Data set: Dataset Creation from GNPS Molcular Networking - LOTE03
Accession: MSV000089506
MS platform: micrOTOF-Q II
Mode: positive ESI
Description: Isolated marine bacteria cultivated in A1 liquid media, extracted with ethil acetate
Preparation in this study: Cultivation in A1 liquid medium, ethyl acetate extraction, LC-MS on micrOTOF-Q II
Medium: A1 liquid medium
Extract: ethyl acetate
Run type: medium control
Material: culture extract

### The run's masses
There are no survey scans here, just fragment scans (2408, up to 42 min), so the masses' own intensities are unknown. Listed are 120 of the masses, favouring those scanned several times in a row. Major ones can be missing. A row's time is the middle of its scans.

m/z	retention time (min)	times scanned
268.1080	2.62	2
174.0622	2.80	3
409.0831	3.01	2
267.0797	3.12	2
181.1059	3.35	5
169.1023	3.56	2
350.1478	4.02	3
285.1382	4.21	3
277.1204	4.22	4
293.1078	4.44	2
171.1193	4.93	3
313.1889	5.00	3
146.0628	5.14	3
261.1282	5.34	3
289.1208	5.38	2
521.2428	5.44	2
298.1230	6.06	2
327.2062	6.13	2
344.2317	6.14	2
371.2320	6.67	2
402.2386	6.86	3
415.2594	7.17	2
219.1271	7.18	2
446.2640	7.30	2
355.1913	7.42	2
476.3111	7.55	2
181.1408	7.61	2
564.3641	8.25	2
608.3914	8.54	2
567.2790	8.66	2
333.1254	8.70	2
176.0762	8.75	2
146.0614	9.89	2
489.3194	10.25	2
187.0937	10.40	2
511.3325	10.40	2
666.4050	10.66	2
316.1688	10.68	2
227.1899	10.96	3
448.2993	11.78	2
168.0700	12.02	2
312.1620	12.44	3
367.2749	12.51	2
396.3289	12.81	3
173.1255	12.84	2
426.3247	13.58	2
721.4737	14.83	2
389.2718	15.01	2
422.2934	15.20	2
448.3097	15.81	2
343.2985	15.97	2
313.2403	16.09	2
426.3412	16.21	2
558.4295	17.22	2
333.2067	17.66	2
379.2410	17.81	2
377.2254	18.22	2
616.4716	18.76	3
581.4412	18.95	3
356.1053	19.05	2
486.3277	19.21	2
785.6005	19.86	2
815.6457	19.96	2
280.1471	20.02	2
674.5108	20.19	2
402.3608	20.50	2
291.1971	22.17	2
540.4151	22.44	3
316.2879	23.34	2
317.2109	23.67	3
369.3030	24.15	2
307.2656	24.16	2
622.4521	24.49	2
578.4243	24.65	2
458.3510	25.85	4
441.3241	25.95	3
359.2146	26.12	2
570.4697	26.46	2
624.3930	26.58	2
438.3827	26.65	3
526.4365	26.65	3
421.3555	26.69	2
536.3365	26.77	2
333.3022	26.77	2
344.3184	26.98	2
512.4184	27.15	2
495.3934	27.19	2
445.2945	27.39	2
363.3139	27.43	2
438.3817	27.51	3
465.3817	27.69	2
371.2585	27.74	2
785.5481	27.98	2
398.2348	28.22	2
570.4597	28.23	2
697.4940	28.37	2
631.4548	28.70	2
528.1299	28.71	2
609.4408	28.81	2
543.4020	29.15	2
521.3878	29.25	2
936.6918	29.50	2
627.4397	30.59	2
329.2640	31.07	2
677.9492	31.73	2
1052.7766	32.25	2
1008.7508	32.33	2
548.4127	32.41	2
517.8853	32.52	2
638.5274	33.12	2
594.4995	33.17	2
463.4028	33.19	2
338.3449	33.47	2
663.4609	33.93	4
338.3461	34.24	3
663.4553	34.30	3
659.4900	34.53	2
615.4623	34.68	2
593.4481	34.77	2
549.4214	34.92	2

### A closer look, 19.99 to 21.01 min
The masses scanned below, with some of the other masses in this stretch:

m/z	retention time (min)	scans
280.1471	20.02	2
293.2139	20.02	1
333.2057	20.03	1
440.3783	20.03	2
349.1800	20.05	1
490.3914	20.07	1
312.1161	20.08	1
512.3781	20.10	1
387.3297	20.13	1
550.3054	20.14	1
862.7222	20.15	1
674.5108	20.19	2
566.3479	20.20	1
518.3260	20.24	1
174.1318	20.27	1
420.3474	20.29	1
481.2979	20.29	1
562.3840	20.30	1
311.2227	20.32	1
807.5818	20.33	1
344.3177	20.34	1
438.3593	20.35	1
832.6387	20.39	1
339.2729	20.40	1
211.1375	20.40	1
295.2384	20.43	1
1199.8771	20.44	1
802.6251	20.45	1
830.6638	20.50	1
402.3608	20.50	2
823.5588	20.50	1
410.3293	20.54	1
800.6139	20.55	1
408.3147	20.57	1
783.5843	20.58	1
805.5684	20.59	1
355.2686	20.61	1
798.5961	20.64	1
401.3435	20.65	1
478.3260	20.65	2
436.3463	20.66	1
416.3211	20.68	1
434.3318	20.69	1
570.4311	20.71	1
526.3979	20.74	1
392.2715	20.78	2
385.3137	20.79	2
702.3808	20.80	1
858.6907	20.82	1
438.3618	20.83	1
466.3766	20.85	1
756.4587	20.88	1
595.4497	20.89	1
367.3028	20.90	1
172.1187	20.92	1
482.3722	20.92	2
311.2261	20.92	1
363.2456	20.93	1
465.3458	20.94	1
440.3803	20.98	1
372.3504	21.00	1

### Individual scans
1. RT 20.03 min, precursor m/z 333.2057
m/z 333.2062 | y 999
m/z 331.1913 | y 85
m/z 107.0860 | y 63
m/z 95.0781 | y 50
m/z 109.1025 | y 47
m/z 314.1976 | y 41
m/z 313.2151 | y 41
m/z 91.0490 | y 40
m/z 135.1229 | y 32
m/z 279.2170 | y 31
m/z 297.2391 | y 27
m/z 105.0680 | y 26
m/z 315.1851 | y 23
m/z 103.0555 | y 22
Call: Low-mass fragments fit 109.1025 C8H13+, 107.0860 C8H11+, 103.0555 C8H7+. No formula scored well. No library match.

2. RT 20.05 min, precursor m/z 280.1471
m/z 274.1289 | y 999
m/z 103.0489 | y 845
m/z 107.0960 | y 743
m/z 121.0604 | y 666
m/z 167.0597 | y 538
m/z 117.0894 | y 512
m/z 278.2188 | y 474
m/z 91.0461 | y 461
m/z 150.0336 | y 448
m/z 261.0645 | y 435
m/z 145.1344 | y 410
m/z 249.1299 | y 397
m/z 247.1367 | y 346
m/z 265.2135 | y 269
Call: No formula scored well. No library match.

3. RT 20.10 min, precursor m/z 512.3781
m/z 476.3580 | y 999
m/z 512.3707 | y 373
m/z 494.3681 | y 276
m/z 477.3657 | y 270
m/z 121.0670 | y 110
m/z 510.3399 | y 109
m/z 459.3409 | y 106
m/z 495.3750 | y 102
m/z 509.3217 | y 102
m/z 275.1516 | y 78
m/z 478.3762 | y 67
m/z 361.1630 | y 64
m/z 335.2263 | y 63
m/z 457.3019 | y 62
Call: Formula candidates: C29H54NO4S+ 0.14. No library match.

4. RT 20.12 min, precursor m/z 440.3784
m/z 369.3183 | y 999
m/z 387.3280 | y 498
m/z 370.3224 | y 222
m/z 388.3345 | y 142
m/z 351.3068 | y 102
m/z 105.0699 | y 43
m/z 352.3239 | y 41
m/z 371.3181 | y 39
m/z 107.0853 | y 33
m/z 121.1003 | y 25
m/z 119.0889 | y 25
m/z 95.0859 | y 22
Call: Tentatively CC(CCC(C)(C)O)C1CCC2C3C(O)CC4CC(O)CCC4(C)C3CC(O)C12C or a related isomer (C26H46O4, [M+NH4]+). (p = 0.51).
Candidates for C26H46O4 [M+NH4]+, with the chance of each:
  CC(CCC(C)(C)O)C1CCC2C3C(O)CC4CC(O)CCC4(C)C3CC(O)C12C, p=0.41
  CCC(O)CCC(C)C1CCC2C3C(O)CC4CC(O)CCC4(C)C3CC(O)C12C, p=0.10
  not listed, p=0.49
Peak assignments:
  m/z 388.3345 C26H44O2+•
  m/z 387.3280 C26H43O2+ (2 H2O + NH3 lost)
  m/z 369.3183 C26H41O+
  m/z 352.3239 C22H42NO2+ (C4H8O2 lost)
  m/z 351.3068 C26H39+
  m/z 105.0699 C8H9+

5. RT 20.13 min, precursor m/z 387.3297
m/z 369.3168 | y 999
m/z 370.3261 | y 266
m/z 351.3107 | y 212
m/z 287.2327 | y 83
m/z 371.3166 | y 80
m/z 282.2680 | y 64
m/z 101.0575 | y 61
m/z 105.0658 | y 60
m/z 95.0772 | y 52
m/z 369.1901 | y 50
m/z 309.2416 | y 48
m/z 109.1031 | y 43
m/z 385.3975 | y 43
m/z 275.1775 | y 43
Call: Ion formula probably C26H43O2+. (p = 0.80).
Candidates for C26H42O2 [M+H]+, with the chance of each:
  CC(=O)CCCC(C)C1CCC2C3CC=C4CC(O)CCC4(C)C3CCC12C, p=0.07
  CC(C)CCCC(C)C1CCC2C(=CC=C3CC(O)CCC3=O)CCCC21C, p=0.04
  CC(C)CCCC(C)C1CCC2CCC(=CC=C3CC(O)CCC3=O)CC21C, p=0.04
  not listed, p=0.85
Peak assignments:
  m/z 370.3261 C26H42O+•
  m/z 369.3168 C26H41O+ (H2O lost)

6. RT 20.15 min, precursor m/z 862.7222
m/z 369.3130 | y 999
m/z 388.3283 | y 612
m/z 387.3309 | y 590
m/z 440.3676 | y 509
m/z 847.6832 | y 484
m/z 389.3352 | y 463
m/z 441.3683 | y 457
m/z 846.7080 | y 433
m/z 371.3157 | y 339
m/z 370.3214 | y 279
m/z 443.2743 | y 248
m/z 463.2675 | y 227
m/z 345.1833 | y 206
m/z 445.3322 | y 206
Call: Ion formula probably C52H96NO8+. Another ion of the same compound would help confirm this.

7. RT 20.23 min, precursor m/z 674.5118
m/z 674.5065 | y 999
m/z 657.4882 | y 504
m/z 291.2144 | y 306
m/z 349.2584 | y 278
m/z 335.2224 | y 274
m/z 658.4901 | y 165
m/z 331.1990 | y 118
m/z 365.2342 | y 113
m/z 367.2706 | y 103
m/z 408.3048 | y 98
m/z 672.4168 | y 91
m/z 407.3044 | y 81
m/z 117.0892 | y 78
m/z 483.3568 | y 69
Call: Formula candidates: C39H68N3O6+ 0.26. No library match.

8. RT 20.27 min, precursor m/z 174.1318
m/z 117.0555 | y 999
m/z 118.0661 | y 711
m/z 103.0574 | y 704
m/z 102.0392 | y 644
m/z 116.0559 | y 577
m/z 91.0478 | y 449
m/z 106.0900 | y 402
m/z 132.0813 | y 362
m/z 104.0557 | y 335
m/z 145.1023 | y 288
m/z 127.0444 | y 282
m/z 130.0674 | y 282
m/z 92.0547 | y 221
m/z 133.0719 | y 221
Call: No formula scored well. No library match.

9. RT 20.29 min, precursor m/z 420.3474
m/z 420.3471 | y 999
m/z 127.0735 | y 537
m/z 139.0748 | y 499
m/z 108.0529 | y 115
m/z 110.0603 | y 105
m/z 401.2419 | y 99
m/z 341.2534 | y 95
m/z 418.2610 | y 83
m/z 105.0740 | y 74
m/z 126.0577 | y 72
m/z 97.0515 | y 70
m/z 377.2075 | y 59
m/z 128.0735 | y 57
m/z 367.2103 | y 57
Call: Formula candidates: C21H46N3O5+ 0.08. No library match.

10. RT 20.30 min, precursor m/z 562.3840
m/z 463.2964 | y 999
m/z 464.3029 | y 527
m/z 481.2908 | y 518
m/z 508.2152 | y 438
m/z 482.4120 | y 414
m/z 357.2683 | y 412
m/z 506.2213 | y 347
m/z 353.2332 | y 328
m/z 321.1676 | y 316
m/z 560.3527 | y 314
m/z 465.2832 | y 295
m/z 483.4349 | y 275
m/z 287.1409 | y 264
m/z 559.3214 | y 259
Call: Precursor loses HPO3 to 482.4120. No formula scored well. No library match.

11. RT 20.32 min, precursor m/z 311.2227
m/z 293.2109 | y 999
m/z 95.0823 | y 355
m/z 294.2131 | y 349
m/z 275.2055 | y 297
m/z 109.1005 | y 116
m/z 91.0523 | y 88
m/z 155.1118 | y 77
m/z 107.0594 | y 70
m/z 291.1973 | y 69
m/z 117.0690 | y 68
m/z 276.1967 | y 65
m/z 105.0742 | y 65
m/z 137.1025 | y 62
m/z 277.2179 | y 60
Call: Likely formula C18H30O4 ([M+H]+, ion C18H31O4+). (p = 0.81).
Peak assignments:
  m/z 293.2109 C18H29O3+ (H2O lost)
  m/z 117.0690 C9H9+
  m/z 109.1005 C8H13+

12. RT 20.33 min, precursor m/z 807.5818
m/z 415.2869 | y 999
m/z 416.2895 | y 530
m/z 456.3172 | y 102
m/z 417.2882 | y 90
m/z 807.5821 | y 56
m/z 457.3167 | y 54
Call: Ion formula C48H80NaO8+; adduct and structure open. (p = 1.00).
Peak assignments:
  m/z 807.5821 C48H80NaO8+ (precursor)
  m/z 417.2882 C22H41O7+
  m/z 416.2895 C24H41NaO4+•
  m/z 415.2869 C26H39O4+

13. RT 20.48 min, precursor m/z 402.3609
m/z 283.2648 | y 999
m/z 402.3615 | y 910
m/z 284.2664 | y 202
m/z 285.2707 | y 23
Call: Likely 2-hexadecanoyloxyethyl-bis(2-hydroxyethyl)-methylazanium, CCCCCCCCCCCCCCCC(=O)OCC[N+](C)(CCO)CCO or a close isomer (C23H48NO4, [M]+). (p = 0.70).
Peak assignments:
  m/z 402.3615 C23H48NO4+ (precursor)
  m/z 283.2648 C18H35O2+

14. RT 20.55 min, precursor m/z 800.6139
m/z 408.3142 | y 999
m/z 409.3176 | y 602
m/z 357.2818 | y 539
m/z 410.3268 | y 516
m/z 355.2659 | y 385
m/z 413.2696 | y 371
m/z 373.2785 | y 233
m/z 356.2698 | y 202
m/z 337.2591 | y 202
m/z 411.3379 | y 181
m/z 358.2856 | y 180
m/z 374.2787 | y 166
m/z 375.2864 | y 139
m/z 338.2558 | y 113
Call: Ion formula probably C48H82NO8+. (p = 0.62).
Peak assignments:
  m/z 413.2696 C26H37O4+
  m/z 410.3268 C24H44NO4+
  m/z 409.3176 C21H45O7+
  m/z 408.3142 C24H42NO4+
  m/z 373.2785 C27H35N+•
  m/z 357.2818 C24H37O2+
  m/z 356.2698 C24H36O2+•
  m/z 355.2659 C24H35O2+
  m/z 338.2558 C16H36NO6+
  m/z 337.2591 C17H37O6+

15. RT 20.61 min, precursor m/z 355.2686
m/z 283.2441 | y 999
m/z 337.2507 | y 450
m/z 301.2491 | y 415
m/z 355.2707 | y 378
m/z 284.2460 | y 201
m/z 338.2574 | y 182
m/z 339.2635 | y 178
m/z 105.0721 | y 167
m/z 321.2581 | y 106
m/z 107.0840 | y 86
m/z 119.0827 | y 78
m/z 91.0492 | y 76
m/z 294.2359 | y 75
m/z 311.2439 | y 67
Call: Ion formula C24H35O2+; adduct and structure open. May be an in-source fragment. (p = 0.94).
Peak assignments:
  m/z 337.2507 C24H33O+ (H2O lost)
  m/z 283.2441 C21H31+ (C3H4O2 lost)

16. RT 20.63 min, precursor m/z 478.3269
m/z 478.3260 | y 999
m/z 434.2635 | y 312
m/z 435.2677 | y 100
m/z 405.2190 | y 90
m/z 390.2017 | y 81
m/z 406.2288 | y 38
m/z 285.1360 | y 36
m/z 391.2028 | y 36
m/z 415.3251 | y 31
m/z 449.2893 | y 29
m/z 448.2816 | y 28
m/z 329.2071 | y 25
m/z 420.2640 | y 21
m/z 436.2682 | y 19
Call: Ion formula probably C33H40N3+.

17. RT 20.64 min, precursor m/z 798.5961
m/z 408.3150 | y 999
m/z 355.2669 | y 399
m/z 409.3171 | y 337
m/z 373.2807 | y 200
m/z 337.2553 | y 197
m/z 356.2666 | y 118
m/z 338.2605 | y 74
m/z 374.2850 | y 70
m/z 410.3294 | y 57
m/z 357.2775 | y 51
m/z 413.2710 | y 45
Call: Ion formula C48H80NO8+; adduct and structure open. Another ion of the same compound would help confirm this. Some main peaks are unassigned, so the spectrum may be mixed.

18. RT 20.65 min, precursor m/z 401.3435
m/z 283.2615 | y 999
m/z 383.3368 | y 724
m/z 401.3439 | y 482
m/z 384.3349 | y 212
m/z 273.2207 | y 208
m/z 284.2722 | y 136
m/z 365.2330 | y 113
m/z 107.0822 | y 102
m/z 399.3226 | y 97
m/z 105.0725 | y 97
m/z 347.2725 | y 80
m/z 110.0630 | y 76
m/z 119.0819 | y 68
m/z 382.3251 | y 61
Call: Ion formula probably C27H45O2+. (p = 0.68). Likely class: Steroids and steroid derivatives.
Candidates for C27H44O2 [M+H]+, with the chance of each:
  alfacalcidol, C=C1C(=CC=C2CCCC3(C)C2CCC3C(C)CCCC(C)C)CC(O)CC1O, p=0.33
  cholesta-5,7-dien-3beta,25-diol, CC(CCCC(C)(C)O)C1CCC2C3=CC=C4CC(O)CCC4(C)C3CCC21C, p=0.05
  CC(C)CCCC(C)C1CCC2C3=C(C(=O)CC21C)C1(C)CCC(O)CC1CC3, p=0.04
  not listed, p=0.58
Peak assignments:
  m/z 401.3439 C27H45O2+ (precursor)
  m/z 283.2615 C18H35O2+
  m/z 273.2207 C19H29O+

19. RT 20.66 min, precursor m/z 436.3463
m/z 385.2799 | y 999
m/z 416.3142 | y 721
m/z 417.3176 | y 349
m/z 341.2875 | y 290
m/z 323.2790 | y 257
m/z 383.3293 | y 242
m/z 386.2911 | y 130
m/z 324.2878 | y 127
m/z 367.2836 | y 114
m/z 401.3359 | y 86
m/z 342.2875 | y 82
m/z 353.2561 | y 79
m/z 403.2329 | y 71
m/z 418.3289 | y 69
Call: Ion formula probably C26H46NO4+. Some main peaks are unassigned, so the spectrum may be mixed.

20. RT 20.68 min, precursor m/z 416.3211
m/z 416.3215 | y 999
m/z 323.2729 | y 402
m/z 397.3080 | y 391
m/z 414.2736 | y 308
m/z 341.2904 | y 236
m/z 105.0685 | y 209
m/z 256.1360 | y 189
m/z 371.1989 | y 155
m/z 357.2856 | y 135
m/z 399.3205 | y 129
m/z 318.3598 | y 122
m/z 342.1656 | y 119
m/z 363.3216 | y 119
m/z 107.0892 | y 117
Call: No formula scored well. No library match.

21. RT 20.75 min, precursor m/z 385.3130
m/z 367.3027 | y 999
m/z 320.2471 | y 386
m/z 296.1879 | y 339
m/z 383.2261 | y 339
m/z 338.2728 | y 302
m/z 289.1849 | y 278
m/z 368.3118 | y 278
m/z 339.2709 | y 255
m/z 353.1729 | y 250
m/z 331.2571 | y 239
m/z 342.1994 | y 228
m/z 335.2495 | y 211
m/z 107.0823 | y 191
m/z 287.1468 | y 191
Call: Ion formula probably C26H41O2+. Some main peaks are unassigned, so the spectrum may be mixed.

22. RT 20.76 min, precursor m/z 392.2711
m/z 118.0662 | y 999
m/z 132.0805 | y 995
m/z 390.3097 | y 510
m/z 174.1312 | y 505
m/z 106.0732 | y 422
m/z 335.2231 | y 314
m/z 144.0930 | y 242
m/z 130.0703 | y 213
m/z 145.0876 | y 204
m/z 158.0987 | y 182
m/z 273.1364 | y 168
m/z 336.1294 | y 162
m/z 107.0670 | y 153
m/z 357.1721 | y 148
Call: Low-mass fragments fit 132.0805 C9H10N+, 118.0662 C8H8N+. No formula scored well. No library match.

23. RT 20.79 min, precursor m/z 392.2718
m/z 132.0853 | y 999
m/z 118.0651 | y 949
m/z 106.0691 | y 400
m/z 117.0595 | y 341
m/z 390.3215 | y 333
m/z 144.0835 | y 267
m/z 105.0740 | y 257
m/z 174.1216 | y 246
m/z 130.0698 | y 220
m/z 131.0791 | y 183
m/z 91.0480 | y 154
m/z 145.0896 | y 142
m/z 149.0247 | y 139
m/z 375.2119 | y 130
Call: Low-mass fragments fit 118.0651 C8H8N+. No formula scored well. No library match.

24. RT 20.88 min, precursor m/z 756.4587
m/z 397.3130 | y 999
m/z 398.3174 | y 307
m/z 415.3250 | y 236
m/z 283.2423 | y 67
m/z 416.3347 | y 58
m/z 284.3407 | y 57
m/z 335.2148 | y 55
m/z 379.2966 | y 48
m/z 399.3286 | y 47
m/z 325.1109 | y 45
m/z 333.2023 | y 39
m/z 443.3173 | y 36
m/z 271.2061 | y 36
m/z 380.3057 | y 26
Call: Ion formula C39H66NO13+; adduct and structure open. (p = 0.99). Likely class: Steroids and steroid derivatives.
Peak assignments:
  m/z 416.3347 C23H46NO5+
  m/z 415.3250 C30H41N+•
  m/z 399.3286 C27H43O2+
  m/z 397.3130 C27H41O2+
  m/z 283.2423 C21H31+

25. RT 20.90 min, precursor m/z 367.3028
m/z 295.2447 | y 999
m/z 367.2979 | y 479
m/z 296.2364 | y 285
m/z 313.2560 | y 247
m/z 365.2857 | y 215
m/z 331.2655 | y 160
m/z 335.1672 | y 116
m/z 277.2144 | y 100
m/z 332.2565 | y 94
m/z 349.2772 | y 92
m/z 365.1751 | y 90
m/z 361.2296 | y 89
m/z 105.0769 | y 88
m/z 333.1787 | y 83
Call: Ion formula probably C26H39O+.

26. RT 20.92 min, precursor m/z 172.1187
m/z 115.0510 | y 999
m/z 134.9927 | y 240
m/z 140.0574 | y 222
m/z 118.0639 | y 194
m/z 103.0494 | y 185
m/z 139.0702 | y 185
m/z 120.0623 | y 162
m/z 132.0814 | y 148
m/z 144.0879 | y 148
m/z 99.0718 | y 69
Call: Low-mass fragments fit 103.0494 C3H7N2O2+. No formula scored well. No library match.

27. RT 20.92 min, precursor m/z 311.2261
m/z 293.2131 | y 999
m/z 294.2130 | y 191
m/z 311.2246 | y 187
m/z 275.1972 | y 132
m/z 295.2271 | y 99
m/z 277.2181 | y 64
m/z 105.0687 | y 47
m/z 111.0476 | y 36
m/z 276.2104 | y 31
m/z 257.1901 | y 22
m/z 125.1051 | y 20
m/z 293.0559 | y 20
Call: Ion formula probably C18H31O4+. This spectrum alone may not be enough to confirm it. (p = 0.56).
Peak assignments:
  m/z 311.2246 C18H31O4+ (precursor)
  m/z 293.2131 C18H29O3+ (H2O lost)

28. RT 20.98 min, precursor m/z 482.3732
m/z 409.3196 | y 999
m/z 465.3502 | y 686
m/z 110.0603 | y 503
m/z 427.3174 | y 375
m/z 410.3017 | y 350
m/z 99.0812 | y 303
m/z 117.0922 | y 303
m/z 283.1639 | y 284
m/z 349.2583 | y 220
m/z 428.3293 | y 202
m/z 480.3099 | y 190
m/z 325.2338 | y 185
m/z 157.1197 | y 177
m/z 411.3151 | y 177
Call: Low-mass fragments fit 117.0922 C6H13O2+, 99.0812 C6H11O+. No formula scored well. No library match.

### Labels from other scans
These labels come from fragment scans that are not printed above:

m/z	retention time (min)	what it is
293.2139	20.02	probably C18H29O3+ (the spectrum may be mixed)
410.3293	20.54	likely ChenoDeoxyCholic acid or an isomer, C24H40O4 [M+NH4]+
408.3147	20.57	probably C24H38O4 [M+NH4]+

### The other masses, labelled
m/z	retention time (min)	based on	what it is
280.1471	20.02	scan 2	unassigned
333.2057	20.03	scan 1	unassigned
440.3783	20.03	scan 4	tentatively CC(CCC(C)(C)O)C1CCC2C3C(O)CC4CC(O)CCC4(C)C3CC(O)C12C or an isomer, C26H46O4 [M+NH4]+
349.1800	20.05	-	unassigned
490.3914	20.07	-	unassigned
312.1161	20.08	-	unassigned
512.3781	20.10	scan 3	unassigned
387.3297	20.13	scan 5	tentatively C26H43O2+
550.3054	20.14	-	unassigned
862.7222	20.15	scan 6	tentatively C52H96NO8+
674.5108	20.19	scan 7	unassigned
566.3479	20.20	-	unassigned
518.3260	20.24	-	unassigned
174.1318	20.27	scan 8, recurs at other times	unassigned (perhaps background, or a peak's tail)
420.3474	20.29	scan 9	unassigned
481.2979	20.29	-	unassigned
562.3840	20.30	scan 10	unassigned
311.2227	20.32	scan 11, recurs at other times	probably C18H30O4 [M+H]+ (perhaps background, or a peak's tail)
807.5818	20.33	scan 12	C48H80NaO8+
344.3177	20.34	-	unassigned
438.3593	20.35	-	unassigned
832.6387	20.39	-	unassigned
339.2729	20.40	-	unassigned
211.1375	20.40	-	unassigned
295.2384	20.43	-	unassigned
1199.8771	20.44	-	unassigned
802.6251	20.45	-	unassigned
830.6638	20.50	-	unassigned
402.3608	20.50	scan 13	likely 2-hexadecanoyloxyethyl-bis(2-hydroxyethyl)-methylazanium or an isomer, C23H48NO4 [M]+, usually a lab contaminant
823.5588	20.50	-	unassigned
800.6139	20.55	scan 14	tentatively C48H82NO8+
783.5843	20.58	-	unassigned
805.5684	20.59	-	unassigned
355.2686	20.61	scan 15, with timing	probably [M+H-2H2O]+ of the molecule that gives 408.3147 (C24H38O4)
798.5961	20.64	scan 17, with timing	probably [2M+NH4]+ of the molecule that gives 408.3147 (C24H38O4)
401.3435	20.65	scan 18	tentatively C27H45O2+
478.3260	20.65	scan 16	tentatively C33H40N3+
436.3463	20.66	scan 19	tentatively C26H46NO4+ (the spectrum may be mixed)
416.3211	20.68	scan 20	unassigned
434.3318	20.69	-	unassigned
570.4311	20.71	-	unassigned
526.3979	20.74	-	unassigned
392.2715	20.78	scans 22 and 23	unassigned
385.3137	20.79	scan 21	tentatively C26H41O2+ (the spectrum may be mixed)
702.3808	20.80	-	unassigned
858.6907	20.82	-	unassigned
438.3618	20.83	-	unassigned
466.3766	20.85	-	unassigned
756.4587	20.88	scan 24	C39H66NO13+
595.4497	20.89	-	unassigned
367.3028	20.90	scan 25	tentatively C26H39O+
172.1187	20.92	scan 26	unassigned
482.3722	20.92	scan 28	unassigned
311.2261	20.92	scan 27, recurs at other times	tentatively C18H31O4+ (perhaps background, or a peak's tail)
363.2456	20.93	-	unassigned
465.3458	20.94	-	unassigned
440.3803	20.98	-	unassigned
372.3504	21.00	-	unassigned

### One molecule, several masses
- At 20.57 min, 3 masses probably come from one molecule, C24H38O4: 408.3147 [M+NH4]+, 355.2686 [M+H-2H2O]+ and 798.5961 [2M+NH4]+.